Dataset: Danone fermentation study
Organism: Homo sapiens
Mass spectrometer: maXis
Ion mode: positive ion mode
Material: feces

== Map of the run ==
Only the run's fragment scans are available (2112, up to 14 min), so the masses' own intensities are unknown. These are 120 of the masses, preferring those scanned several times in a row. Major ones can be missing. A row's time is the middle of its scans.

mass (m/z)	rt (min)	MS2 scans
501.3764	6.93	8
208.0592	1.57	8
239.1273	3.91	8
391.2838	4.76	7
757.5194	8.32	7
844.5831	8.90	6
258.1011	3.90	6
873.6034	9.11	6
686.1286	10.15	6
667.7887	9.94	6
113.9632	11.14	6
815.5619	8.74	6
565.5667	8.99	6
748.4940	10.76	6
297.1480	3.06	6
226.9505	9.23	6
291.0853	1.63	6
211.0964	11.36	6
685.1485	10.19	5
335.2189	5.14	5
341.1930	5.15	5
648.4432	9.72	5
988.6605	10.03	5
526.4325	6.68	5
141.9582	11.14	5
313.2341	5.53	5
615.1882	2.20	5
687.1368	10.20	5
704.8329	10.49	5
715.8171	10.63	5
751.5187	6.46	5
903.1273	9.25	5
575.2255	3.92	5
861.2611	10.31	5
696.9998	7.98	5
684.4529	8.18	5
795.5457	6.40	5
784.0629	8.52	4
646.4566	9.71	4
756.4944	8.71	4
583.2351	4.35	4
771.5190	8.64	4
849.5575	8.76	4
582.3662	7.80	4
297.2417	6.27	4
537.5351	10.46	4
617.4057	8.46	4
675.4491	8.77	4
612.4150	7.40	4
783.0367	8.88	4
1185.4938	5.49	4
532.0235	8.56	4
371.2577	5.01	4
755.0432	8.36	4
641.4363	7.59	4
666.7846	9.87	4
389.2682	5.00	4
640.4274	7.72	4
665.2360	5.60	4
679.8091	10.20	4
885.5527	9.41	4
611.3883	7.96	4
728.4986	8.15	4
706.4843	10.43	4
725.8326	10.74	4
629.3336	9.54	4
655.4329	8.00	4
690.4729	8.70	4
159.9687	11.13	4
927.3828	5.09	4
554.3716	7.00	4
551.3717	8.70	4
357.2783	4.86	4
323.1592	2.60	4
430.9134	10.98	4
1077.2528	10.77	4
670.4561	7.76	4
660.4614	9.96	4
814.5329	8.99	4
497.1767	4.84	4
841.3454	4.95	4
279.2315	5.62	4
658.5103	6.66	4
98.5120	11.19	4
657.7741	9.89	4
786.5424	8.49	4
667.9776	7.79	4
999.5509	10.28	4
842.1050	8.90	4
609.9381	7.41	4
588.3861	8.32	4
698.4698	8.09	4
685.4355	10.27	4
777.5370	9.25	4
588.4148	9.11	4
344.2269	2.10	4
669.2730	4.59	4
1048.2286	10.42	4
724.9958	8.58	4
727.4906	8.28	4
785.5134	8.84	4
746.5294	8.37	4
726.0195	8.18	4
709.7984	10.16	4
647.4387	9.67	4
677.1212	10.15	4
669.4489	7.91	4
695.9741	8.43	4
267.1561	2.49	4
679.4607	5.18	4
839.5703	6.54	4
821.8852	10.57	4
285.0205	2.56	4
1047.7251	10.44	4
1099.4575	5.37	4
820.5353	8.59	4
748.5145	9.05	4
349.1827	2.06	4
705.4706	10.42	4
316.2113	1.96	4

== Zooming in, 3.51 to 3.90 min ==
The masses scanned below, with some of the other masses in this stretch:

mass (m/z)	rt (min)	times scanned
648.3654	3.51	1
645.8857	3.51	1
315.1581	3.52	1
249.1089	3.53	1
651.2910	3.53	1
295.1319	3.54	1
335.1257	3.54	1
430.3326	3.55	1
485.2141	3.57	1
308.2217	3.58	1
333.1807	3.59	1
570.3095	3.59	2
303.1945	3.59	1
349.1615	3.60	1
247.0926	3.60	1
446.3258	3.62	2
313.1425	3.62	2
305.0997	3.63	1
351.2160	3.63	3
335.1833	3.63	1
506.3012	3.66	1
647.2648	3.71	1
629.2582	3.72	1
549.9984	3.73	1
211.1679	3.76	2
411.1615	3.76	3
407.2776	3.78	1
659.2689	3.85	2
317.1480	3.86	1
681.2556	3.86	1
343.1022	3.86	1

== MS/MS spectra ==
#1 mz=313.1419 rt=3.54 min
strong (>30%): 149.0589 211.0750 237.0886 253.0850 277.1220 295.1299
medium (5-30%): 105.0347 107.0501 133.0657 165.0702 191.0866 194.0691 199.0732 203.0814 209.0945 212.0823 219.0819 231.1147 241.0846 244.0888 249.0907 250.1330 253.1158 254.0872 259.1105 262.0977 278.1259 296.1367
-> Likely formula C19H20O4 ([M+H]+, ion C19H21O4+). Estimated probability 0.80.
Peak assignments:
- 149.0589: C9H9O2+
- 165.0702: C13H9+
- 209.0945: C15H13O+
- 211.0750: C14H11O2+
- 212.0823: C14H12O2+•
- 231.1147: C18H15+
- 241.0846: C15H13O3+
- 249.0907: C17H13O2+
- 253.0850: C16H13O3+
- 259.1105: C19H15O+
- 277.1220: C19H17O2+

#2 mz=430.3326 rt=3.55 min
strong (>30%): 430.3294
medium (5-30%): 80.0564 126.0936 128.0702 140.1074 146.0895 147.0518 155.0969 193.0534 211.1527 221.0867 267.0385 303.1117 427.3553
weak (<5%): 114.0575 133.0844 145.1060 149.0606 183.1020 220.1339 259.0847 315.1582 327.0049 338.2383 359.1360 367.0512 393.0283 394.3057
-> Ion formula probably C27H44NO3+. This scan alone may not settle the call.

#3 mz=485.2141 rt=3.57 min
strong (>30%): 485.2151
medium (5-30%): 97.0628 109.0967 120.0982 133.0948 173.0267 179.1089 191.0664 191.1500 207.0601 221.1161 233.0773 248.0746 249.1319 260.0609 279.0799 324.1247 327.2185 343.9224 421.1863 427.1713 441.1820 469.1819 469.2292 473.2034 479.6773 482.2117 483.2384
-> Ion formula probably C25H34NaO8+. This scan alone may not settle the call.

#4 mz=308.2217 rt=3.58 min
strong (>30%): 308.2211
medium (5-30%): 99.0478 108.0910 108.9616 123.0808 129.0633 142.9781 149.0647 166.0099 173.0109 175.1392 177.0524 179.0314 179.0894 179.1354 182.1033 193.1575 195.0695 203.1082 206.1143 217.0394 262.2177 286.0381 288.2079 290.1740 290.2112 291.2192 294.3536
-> Ion formula probably C18H30NO3+.

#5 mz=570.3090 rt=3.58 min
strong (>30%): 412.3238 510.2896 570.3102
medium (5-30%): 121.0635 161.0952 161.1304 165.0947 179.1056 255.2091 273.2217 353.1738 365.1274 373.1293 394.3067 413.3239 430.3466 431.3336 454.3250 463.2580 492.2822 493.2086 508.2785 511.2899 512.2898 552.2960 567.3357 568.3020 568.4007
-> Ion formula probably C29H48NO8S+.

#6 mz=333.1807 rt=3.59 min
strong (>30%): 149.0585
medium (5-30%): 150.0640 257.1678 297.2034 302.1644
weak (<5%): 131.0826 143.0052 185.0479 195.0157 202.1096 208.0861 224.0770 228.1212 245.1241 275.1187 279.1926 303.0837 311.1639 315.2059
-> Likely formula C18H24N2O4 ([M+H]+, ion C18H25N2O4+). Estimated probability 0.81.
Peak assignments:
- 149.0585: C9H9O2+
Structure candidates for C18H24N2O4 [M+H]+, most likely first:
- CCN1OC2(CCN(Cc3ccc4c(c3)OCCO4)CC2)CC1=O (0.14)
- none of these (0.86)

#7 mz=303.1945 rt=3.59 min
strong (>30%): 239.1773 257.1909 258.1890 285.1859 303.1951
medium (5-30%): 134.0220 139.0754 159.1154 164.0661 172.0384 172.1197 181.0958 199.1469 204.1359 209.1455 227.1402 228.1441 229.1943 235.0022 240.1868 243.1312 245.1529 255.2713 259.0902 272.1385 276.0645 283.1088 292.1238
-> Ion formula probably C19H27O3+.

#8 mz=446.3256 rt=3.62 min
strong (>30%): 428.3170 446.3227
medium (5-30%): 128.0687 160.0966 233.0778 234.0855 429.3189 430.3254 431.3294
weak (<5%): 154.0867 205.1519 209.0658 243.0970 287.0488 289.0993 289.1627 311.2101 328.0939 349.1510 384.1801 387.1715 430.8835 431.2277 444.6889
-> Ion formula probably C27H44NO4+.

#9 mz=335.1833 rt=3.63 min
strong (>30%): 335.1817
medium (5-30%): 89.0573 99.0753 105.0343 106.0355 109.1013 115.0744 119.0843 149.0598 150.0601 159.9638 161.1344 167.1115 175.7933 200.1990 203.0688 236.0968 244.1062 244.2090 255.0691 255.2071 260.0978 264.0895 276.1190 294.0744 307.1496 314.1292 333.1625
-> Ion formula probably C17H28NaO5+. Another ion of the same compound would help confirm this.

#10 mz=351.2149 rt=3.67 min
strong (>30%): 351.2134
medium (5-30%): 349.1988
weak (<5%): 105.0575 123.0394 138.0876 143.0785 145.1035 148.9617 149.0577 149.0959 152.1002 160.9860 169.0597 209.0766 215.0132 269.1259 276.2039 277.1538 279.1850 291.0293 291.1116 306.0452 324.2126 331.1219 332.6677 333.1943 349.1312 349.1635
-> Ion formula probably C18H32NaO5+. This scan alone may not settle the call.

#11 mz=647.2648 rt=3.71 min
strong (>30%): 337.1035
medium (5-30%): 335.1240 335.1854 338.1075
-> Ion formula probably C38H40NaO8+. Estimated probability 0.83.
Peak assignments:
- 335.1240: C19H20NaO4+
- 335.1854: C19H27O5+
- 337.1035: C18H18NaO5+

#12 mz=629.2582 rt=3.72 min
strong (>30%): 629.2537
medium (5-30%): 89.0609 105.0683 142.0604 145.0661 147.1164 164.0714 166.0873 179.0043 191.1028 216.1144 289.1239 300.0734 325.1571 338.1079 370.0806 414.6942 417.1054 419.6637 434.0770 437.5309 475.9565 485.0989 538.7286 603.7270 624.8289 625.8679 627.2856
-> Ion formula C31H42NaO12+; adduct and structure open. Another ion of the same compound would help confirm this.

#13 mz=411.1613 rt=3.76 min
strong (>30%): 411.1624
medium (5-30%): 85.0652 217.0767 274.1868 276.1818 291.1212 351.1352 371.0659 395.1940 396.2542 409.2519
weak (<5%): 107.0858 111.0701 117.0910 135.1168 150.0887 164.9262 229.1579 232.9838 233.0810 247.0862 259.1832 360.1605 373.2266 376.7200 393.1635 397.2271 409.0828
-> Ion formula probably C18H28NaO9+. This scan alone may not settle the call.

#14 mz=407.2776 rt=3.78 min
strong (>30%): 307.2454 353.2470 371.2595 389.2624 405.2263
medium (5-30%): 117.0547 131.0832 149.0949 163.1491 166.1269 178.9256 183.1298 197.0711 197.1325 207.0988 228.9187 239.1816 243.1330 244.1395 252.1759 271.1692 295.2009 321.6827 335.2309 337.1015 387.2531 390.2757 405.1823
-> Ion formula probably C24H39O5+.

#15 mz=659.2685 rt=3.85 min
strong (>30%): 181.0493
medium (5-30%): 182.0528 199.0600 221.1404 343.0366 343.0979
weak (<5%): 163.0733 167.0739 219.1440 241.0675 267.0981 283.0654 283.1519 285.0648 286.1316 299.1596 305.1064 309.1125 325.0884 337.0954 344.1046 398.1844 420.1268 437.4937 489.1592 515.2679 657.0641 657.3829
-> Likely formula C34H42O13 ([M+H]+, ion C34H43O13+). This scan alone may not settle the call. Estimated probability 0.71.
Peak assignments:
- 181.0493: C9H9O4+
- 199.0600: C9H11O5+
- 283.1519: C15H23O5+

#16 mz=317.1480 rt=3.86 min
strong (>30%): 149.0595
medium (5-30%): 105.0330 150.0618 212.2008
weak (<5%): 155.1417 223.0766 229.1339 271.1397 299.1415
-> Tentative formulas, best first: C17H21N2O4+, score 0.49.

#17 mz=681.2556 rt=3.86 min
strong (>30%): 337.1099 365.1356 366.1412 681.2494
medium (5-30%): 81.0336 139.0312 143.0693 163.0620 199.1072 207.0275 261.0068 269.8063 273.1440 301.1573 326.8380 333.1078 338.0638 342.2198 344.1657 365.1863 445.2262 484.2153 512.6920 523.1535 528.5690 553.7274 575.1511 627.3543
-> Ion formula probably C34H42NaO13+. Another ion of the same compound would help confirm this. Estimated probability 0.57.
Peak assignments:
- 81.0336: C5H5O+
- 143.0693: C7H11O3+
- 207.0275: C10H7O5+
- 273.1440: C15H22NaO3+
- 301.1573: C22H21O+
- 333.1078: C19H18NaO4+
- 338.0638: C15H14O9+•
- 365.1863: C25H26NaO+
- 366.1412: C20H23NaO5+•
- 523.1535: C26H28NaO10+
- 681.2494: precursor

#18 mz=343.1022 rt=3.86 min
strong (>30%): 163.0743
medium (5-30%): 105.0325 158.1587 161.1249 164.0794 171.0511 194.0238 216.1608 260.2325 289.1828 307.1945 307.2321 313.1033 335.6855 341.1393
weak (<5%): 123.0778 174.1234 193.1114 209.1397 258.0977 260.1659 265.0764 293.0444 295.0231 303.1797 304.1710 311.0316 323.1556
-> Likely formula C15H20O10 ([M+H-H2O]+, ion C15H19O9+). This scan alone may not settle the call. Estimated probability 0.85.
Peak assignments:
- 105.0325: C7H5O+
- 163.0743: C10H11O2+
Structure candidates for C15H20O10 [M+H-H2O]+, most likely first:
- COc1cc(C(=O)OCC2OC(O)C(O)C(O)C2O)cc(OC)c1O (0.42)
- Benzoic acid + 1O, 2MeO, O-Hex, COc1cc(C(=O)OC2OC(CO)C(O)C(O)C2O)cc(OC)c1O (0.08)
- COc1cc(C(=O)OC2C(O)OC(CO)C(O)C2O)cc(OC)c1O (0.04)
- COc1cc(C(=O)OCC(O)C(O)C(O)C(O)C=O)cc(OC)c1O (in silico) (0.03)
- none of these (0.43)

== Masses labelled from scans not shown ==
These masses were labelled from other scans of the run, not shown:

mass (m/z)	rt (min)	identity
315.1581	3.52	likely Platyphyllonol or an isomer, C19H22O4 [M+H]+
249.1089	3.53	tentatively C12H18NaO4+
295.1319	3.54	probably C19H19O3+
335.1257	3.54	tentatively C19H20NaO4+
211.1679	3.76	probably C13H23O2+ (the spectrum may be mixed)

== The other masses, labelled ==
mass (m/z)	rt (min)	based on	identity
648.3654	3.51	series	probably an ethoxylated polymer, one of a series 44.026 Da apart in neutral mass
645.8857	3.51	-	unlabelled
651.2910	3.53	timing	probably [2M+Na]+ of the molecule that gives 315.1581 (likely Platyphyllonol or an isomer)
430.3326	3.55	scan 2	tentatively C27H44NO3+
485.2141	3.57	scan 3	tentatively C25H34NaO8+
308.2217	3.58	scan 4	tentatively C18H30NO3+
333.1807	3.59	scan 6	probably C18H24N2O4 [M+H]+
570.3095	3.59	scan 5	tentatively C29H48NO8S+
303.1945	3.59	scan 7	tentatively C19H27O3+
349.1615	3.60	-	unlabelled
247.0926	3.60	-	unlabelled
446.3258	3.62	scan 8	tentatively C27H44NO4+
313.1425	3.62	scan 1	probably C19H20O4 [M+H]+
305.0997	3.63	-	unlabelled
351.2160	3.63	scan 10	tentatively C18H32NaO5+
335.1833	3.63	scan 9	tentatively C17H28NaO5+
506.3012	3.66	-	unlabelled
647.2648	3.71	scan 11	tentatively C38H40NaO8+
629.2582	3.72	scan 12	probably C31H42NaO12+
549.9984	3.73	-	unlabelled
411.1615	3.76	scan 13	tentatively C18H28NaO9+
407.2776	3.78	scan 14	tentatively C24H39O5+
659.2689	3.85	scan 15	probably C34H42O13 [M+H]+
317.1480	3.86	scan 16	unlabelled
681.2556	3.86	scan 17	tentatively C34H42NaO13+
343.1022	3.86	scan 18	probably C15H20O10 [M+H-H2O]+

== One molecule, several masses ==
- At 3.52 min, 2 masses probably come from one molecule, likely Platyphyllonol or an isomer (C19H22O4): 315.1581 [M+H]+ and 651.2910 [2M+Na]+.